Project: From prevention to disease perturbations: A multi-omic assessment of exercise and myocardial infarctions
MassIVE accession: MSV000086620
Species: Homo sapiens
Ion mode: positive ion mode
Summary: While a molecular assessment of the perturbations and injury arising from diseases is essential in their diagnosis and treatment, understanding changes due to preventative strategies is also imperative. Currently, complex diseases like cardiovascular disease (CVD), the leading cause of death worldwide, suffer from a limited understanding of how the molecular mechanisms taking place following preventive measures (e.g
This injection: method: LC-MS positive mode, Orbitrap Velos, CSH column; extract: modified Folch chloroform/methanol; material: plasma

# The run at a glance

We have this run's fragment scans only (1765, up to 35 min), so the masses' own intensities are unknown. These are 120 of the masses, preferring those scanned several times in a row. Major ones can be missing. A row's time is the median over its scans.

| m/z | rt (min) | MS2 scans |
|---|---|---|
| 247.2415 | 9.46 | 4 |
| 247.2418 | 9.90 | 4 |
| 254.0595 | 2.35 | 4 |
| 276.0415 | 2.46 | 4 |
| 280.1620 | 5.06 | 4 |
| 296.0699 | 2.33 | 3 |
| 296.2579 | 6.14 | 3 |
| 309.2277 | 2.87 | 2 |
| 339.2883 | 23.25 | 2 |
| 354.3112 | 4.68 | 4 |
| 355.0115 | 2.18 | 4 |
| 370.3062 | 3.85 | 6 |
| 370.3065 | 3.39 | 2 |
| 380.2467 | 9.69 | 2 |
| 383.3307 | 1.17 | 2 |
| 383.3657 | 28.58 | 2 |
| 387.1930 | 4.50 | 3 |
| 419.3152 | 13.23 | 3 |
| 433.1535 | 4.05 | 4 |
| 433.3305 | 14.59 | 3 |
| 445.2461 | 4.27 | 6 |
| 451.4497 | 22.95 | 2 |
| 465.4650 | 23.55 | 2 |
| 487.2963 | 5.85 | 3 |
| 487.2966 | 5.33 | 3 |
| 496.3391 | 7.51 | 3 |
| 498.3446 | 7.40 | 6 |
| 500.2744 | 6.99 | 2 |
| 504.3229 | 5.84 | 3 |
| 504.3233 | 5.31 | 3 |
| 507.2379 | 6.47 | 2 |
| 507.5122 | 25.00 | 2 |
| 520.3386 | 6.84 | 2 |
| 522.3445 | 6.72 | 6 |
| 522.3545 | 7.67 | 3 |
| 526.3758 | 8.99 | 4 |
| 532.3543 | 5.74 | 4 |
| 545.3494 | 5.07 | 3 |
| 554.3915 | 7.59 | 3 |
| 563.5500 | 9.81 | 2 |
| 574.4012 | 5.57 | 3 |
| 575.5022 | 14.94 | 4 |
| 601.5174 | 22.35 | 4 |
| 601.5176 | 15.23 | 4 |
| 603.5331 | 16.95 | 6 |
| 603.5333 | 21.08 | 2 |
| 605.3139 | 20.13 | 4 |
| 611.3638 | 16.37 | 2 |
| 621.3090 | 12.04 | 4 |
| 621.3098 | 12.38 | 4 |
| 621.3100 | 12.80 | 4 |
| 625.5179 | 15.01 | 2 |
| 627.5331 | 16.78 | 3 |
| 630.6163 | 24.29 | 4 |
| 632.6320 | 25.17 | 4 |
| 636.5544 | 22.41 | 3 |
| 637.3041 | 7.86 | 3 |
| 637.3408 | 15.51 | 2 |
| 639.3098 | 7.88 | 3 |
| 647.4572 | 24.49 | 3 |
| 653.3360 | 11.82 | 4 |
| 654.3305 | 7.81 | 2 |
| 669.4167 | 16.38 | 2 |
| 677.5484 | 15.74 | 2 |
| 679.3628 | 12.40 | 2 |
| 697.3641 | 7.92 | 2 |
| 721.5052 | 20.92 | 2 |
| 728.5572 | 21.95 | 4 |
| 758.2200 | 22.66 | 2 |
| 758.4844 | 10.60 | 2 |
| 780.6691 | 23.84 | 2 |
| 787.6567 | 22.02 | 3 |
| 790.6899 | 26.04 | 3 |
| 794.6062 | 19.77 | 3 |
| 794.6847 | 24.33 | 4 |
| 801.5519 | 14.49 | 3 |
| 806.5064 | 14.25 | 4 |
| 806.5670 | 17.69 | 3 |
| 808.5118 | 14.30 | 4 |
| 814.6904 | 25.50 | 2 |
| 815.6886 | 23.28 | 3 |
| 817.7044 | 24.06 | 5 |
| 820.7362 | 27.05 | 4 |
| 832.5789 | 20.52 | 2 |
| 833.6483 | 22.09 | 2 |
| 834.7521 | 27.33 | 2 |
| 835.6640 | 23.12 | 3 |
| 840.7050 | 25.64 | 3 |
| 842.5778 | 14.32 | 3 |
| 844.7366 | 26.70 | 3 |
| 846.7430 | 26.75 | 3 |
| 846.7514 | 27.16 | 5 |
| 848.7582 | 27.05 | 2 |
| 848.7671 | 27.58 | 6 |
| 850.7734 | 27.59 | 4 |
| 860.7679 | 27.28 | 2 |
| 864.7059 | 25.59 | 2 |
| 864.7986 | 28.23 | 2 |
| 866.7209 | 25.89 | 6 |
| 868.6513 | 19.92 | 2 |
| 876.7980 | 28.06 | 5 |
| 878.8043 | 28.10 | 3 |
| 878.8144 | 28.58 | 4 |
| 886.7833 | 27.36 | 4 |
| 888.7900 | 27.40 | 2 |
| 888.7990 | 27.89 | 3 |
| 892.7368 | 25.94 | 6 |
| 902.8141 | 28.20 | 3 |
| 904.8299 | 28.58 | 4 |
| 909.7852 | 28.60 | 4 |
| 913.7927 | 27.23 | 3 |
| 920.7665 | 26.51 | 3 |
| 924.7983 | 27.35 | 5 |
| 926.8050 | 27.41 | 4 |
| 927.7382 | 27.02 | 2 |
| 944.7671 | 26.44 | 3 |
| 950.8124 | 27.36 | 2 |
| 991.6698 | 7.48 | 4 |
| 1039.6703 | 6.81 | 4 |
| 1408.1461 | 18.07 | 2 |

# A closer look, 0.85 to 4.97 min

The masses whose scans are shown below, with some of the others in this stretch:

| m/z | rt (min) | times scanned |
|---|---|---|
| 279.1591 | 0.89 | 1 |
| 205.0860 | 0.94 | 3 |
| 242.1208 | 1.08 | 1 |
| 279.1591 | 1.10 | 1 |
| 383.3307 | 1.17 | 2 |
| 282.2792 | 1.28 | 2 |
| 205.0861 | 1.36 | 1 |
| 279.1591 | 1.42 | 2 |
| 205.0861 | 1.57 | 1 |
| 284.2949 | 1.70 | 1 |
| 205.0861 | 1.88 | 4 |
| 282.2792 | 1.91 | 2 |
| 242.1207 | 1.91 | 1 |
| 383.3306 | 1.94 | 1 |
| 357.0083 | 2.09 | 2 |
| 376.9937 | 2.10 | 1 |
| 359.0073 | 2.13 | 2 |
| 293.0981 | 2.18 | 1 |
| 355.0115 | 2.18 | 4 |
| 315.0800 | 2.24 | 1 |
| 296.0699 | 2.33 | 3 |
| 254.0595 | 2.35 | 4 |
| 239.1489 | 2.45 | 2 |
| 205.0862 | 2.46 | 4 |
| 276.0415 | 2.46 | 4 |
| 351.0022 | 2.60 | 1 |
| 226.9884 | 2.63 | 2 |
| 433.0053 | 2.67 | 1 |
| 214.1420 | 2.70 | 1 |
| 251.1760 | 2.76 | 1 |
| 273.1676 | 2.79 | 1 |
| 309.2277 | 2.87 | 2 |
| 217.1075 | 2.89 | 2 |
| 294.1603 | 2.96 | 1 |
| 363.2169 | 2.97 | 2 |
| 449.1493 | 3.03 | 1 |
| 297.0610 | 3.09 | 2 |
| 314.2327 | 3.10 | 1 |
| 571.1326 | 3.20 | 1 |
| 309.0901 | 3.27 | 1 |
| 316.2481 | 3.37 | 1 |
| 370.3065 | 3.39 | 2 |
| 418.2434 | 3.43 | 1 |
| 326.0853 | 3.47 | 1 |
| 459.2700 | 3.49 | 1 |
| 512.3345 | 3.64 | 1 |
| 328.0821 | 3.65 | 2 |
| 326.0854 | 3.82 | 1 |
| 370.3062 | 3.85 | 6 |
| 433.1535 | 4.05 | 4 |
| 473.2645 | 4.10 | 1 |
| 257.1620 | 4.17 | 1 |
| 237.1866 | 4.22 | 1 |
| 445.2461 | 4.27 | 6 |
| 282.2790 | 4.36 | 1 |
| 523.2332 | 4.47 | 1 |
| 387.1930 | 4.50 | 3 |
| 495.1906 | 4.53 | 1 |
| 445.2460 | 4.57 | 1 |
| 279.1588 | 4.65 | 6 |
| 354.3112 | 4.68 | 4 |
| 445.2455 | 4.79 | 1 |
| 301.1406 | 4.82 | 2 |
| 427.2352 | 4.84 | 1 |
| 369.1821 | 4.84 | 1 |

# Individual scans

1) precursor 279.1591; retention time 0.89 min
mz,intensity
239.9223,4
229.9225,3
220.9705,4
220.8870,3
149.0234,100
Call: Likely formula C16H22O4 ([M+H]+, ion C16H23O4+).
Fragment ions: 149.0234 C8H5O3+ loss of C8H18O

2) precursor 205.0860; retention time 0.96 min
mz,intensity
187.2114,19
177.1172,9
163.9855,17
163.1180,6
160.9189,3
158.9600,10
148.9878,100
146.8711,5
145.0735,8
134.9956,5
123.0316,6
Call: Ion formula probably C12H13O3+. This scan alone may not settle the call. Some main peaks are unassigned, so the spectrum may be mixed.

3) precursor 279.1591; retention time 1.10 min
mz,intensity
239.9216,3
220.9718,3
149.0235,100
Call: Likely formula C16H22O4 ([M+H]+, ion C16H23O4+).
Fragment ions: 149.0235 C8H5O3+ loss of C8H18O

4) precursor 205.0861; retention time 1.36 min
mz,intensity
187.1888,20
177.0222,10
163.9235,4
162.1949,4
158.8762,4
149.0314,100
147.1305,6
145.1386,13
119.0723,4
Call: Ion formula probably C12H13O3+. This scan alone may not settle the call. Some main peaks are unassigned, so the spectrum may be mixed.

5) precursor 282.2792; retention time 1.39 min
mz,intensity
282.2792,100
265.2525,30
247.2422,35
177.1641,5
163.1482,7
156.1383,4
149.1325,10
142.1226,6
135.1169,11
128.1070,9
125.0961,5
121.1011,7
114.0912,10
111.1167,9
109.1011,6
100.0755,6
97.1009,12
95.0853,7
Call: A weak lead: FA 18:1 amide, C18H35NO, [M+H]+.
Fragment ions: 282.2792 C18H36NO+ precursor | 265.2525 C18H33O+ loss of NH3 | 247.2422 C18H31+ loss of H2O + NH3 | 156.1383 C9H18NO+ loss of C9H18 | 149.1325 C11H17+ | 142.1226 C8H16NO+ loss of C10H20 | 135.1169 C10H15+ | 128.1070 C7H14NO+ loss of C11H22 | 125.0961 C8H13O+ loss of C10H23N | 121.1011 C9H13+ | 114.0912 C6H12NO+ loss of C12H24 | 111.1167 C8H15+ loss of C10H21NO | 109.1011 C8H13+ loss of C10H23NO | 100.0755 C5H10NO+ loss of C13H26 | 97.1009 C7H13+ loss of C11H23NO | 95.0853 C7H11+ loss of C11H25NO

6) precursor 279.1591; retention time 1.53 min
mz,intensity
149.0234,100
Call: Likely formula C16H22O4 ([M+H]+, ion C16H23O4+).
Candidates for C16H22O4 [M+H]+, with the chance of each: Dibutyl phthalate, CCCCOC(=O)c1ccccc1C(=O)OCCCC 29% | Diisobutyl phthalate, CC(C)COC(=O)c1ccccc1C(=O)OCC(C)C 6% | Octyl hydrogen phthalate, CCCCCCCCOC(=O)c1ccccc1C(=O)O 5% | other 60%
Fragment ions: 149.0234 C8H5O3+ loss of C8H18O

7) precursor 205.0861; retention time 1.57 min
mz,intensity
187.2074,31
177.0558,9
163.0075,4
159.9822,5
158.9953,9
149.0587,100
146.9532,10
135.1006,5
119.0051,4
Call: Ion formula probably C12H13O3+. This scan alone may not settle the call.
Fragment ions: 149.0587 C9H9O2+ loss of C3H4O

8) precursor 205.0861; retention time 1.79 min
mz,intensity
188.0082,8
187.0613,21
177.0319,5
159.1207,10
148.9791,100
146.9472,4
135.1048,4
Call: Ion formula probably C12H13O3+. This scan alone may not settle the call. Some main peaks are unassigned, so the spectrum may be mixed.

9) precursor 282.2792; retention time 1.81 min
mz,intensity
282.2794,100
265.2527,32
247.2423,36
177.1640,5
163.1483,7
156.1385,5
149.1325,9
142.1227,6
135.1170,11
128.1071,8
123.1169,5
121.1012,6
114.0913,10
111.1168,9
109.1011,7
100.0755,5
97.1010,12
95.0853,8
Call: A weak lead: FA 18:1 amide, C18H35NO, [M+H]+.
Fragment ions: 282.2794 C18H36NO+ precursor | 265.2527 C18H33O+ loss of NH3 | 247.2423 C18H31+ loss of H2O + NH3 | 156.1385 C9H18NO+ loss of C9H18 | 149.1325 C11H17+ | 142.1227 C8H16NO+ loss of C10H20 | 135.1170 C10H15+ | 128.1071 C7H14NO+ loss of C11H22 | 123.1169 C9H15+ loss of C9H21NO | 121.1012 C9H13+ | 114.0913 C6H12NO+ loss of C12H24 | 111.1168 C8H15+ loss of C10H21NO | 109.1011 C8H13+ loss of C10H23NO | 100.0755 C5H10NO+ loss of C13H26 | 97.1010 C7H13+ loss of C11H23NO | 95.0853 C7H11+ loss of C11H25NO

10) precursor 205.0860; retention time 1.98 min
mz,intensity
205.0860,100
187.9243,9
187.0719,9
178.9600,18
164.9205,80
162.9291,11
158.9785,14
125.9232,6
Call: Likely inorganic or metal-containing ion.

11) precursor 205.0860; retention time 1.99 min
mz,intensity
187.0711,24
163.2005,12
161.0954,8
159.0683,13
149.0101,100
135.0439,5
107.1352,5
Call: Ion formula probably C12H13O3+. This scan alone may not settle the call. Some main peaks are unassigned, so the spectrum may be mixed.

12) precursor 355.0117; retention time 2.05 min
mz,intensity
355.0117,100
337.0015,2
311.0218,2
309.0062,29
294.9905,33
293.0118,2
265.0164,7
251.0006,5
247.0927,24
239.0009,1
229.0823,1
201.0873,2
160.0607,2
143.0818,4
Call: Mass differences fit CH2O2 to 309.0062, C2H4O2 to 294.9905. Fragments with one fitting formula: 143.0818 C6H11N2O2+.

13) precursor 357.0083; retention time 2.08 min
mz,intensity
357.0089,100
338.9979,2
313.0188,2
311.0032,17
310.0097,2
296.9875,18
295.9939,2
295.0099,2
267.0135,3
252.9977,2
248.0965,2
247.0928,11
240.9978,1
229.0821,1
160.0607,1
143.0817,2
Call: Mass differences fit CH2O2 to 311.0032, C2H4O2 to 296.9875. Fragments with one fitting formula: 143.0817 C6H11N2O2+.

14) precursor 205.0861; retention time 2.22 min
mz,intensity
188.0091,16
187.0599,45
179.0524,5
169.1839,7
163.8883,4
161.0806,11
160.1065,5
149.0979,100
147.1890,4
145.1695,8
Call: Ion formula probably C12H13O3+. This scan alone may not settle the call. Some main peaks are unassigned, so the spectrum may be mixed.

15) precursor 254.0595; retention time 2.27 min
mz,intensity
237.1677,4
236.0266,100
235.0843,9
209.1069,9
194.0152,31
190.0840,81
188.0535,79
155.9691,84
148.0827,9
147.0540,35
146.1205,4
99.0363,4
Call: The ion is C10H12N3O3S+. This scan alone may not settle the call. Some main peaks are unassigned, so the spectrum may be mixed.

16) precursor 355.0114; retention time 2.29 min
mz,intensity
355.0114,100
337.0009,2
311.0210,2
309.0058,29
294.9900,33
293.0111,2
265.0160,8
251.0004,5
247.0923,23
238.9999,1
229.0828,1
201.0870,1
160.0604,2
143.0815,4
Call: Mass differences fit CH2O2 to 309.0058, C2H4O2 to 294.9900. Fragments with one fitting formula: 143.0815 C6H11N2O2+.

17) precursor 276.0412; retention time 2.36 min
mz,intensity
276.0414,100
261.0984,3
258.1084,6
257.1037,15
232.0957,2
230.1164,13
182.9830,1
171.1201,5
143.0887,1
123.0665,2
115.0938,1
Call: The ion is C10H11N3NaO3S+. This ion alone may not settle the call.

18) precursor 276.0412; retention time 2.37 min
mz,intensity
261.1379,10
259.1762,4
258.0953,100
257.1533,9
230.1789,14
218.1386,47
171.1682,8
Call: The ion is C10H11N3NaO3S+. This ion alone may not settle the call. Some main peaks are unassigned, so the spectrum may be mixed.

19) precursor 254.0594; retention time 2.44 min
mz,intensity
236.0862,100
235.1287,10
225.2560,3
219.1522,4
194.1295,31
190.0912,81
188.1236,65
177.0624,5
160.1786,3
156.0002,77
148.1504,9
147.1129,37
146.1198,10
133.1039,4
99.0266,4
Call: The ion is C10H12N3O3S+. This scan alone may not settle the call. Some main peaks are unassigned, so the spectrum may be mixed.

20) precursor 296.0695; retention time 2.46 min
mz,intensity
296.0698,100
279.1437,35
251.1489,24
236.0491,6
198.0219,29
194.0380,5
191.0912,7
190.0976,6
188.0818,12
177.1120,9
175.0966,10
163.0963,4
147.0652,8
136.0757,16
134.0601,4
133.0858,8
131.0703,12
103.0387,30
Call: The ion is C12H14N3O4S+. Likely class: Benzene and substituted derivatives.
Fragment ions: 296.0698 C12H14N3O4S+ precursor | 236.0491 C10H10N3O2S+ loss of C2H4O2 | 198.0219 C8H8NO3S+ loss of C4H6N2O | 194.0380 C8H8N3OS+ loss of C4H6O3 | 190.0976 C10H12N3O+ loss of C2H2O3S | 188.0818 C10H10N3O+ loss of C2H4O3S | 147.0652 C6H11O4+ loss of C6H3N3S | 136.0757 C8H10NO+ loss of C4H4N2O3S | 134.0601 C8H8NO+ loss of C4H6N2O3S | 131.0703 C6H11O3+ loss of C6H3N3OS | 103.0387 C4H7O3+ loss of C8H7N3OS

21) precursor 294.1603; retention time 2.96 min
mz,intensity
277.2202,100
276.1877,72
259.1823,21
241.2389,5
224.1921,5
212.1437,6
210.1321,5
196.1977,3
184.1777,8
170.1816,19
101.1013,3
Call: Ion formula probably C18H20N3O+. This scan alone may not settle the call. Some main peaks are unassigned, so the spectrum may be mixed.

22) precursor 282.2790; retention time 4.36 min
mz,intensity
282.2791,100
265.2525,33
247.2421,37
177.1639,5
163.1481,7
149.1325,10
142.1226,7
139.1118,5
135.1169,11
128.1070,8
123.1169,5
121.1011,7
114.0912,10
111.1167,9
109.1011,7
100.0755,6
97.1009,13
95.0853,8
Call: A weak lead: FA 18:1 amide, C18H35NO, [M+H]+.
Fragment ions: 282.2791 C18H36NO+ precursor | 265.2525 C18H33O+ loss of NH3 | 247.2421 C18H31+ loss of H2O + NH3 | 149.1325 C11H17+ | 142.1226 C8H16NO+ loss of C10H20 | 139.1118 C9H15O+ loss of C9H21N | 135.1169 C10H15+ | 128.1070 C7H14NO+ loss of C11H22 | 123.1169 C9H15+ loss of C9H21NO | 121.1011 C9H13+ | 114.0912 C6H12NO+ loss of C12H24 | 111.1167 C8H15+ loss of C10H21NO | 109.1011 C8H13+ loss of C10H23NO | 100.0755 C5H10NO+ loss of C13H26 | 97.1009 C7H13+ loss of C11H23NO | 95.0853 C7H11+ loss of C11H25NO

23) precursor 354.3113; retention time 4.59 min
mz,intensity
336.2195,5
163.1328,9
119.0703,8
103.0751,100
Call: Likely siloxane background ion. This scan alone may not settle the call.

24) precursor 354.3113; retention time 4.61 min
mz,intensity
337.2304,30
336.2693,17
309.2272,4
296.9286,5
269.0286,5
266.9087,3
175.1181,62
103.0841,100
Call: Likely siloxane background ion. This scan alone may not settle the call.

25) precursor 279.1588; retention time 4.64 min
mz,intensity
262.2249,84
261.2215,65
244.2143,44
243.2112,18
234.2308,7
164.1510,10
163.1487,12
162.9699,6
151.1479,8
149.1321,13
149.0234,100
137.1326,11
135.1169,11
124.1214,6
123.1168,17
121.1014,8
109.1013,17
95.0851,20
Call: Likely formula C16H22O4 ([M+H]+, ion C16H23O4+).

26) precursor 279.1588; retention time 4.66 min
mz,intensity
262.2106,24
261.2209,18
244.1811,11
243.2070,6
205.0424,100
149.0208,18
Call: The ion is C16H23O4+. This scan alone may not settle the call. Some main peaks are unassigned, so the spectrum may be mixed.

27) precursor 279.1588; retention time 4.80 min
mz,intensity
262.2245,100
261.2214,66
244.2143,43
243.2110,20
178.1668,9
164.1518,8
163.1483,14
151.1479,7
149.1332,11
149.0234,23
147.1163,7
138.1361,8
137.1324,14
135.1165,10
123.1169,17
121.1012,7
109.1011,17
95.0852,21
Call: Likely formula C16H22O4 ([M+H]+, ion C16H23O4+).

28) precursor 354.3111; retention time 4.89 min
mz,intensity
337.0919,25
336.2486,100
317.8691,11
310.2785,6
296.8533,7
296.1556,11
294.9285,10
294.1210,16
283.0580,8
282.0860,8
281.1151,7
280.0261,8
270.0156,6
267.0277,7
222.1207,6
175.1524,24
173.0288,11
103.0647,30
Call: Ion formula probably C20H40N3O2+. This scan alone may not settle the call. Some main peaks are unassigned, so the spectrum may be mixed.

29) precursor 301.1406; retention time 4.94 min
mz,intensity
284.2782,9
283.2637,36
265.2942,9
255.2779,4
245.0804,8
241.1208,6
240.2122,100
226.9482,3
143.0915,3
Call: The ion is C16H22NaO4+. This ion alone may not settle the call.

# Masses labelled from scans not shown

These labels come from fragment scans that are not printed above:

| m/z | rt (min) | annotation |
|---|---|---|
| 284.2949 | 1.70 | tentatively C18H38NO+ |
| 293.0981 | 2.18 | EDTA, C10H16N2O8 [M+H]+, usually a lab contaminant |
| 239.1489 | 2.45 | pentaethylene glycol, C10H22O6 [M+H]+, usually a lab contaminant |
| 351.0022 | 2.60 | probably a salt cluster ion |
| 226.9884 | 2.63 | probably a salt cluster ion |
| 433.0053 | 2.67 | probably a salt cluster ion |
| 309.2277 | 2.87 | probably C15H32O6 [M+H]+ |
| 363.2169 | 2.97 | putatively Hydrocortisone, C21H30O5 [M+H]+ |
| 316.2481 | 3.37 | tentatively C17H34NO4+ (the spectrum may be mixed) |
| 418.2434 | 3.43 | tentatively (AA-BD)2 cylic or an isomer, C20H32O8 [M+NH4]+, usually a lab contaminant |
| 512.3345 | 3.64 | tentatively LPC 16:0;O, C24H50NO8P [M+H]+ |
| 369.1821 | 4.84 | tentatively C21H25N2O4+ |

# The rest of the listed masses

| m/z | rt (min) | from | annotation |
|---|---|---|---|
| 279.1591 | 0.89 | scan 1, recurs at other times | probably C16H22O4 [M+H]+ (perhaps background, or a peak's tail) |
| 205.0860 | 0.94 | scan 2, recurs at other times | tentatively C12H13O3+ (the spectrum may be mixed) (perhaps background, or a peak's tail) |
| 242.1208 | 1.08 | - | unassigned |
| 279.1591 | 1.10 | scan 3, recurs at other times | probably C16H22O4 [M+H]+ (perhaps background, or a peak's tail) |
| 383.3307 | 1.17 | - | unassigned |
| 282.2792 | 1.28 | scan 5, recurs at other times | tentatively FA 18:1 amide, C18H35NO [M+H]+, usually a lab contaminant (perhaps background, or a peak's tail) |
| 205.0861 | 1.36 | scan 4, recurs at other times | tentatively C12H13O3+ (the spectrum may be mixed) (perhaps background, or a peak's tail) |
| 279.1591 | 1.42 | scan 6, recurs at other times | probably C16H22O4 [M+H]+ (perhaps background, or a peak's tail) |
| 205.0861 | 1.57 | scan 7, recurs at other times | tentatively C12H13O3+ (perhaps background, or a peak's tail) |
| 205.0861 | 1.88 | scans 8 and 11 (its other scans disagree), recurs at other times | tentatively C12H13O3+ (the spectrum may be mixed) (perhaps background, or a peak's tail) |
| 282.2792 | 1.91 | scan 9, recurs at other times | tentatively FA 18:1 amide, C18H35NO [M+H]+, usually a lab contaminant (perhaps background, or a peak's tail) |
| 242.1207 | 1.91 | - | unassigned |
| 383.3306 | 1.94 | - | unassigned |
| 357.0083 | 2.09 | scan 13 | unassigned |
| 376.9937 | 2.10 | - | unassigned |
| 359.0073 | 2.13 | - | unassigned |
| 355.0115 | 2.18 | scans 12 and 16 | unassigned |
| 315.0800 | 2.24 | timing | probably [M+Na]+ of the molecule that gives 293.0981 (EDTA), usually a lab contaminant |
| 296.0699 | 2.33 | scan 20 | C12H14N3O4S+ |
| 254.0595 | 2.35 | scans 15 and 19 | probably C10H12N3O3S+ (the spectrum may be mixed) |
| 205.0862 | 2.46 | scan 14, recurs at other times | tentatively C12H13O3+ (the spectrum may be mixed) (perhaps background, or a peak's tail) |
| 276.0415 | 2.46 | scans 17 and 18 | probably C10H11N3NaO3S+ |
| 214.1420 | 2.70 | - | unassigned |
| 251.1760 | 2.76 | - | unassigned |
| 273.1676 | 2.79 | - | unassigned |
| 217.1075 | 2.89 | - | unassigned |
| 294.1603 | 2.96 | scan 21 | tentatively C18H20N3O+ (the spectrum may be mixed) |
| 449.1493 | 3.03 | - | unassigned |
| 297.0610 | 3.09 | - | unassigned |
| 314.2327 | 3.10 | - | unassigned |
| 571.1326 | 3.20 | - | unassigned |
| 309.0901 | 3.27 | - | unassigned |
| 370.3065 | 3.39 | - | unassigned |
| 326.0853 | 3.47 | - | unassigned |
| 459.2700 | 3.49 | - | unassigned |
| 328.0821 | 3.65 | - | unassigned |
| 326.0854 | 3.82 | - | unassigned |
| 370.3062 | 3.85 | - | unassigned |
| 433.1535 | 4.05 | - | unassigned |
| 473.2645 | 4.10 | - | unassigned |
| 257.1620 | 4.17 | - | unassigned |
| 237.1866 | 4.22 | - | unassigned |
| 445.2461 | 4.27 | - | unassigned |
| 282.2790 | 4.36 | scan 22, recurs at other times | tentatively FA 18:1 amide, C18H35NO [M+H]+, usually a lab contaminant (perhaps background, or a peak's tail) |
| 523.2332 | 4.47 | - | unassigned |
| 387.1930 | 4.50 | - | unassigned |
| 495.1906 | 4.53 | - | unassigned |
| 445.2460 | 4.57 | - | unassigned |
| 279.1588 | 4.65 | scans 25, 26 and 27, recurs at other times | probably C16H22O4 [M+H]+ (perhaps background, or a peak's tail) |
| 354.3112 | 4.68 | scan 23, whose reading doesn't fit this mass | unassigned |
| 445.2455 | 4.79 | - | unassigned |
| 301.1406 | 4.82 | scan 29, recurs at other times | probably C16H22NaO4+ (perhaps background, or a peak's tail) |
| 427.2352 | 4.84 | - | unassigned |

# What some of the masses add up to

- At 2.18 min, 2 masses probably come from one molecule, EDTA (C10H16N2O8), usually a lab contaminant: 293.0981 [M+H]+ and 315.0800 [M+Na]+.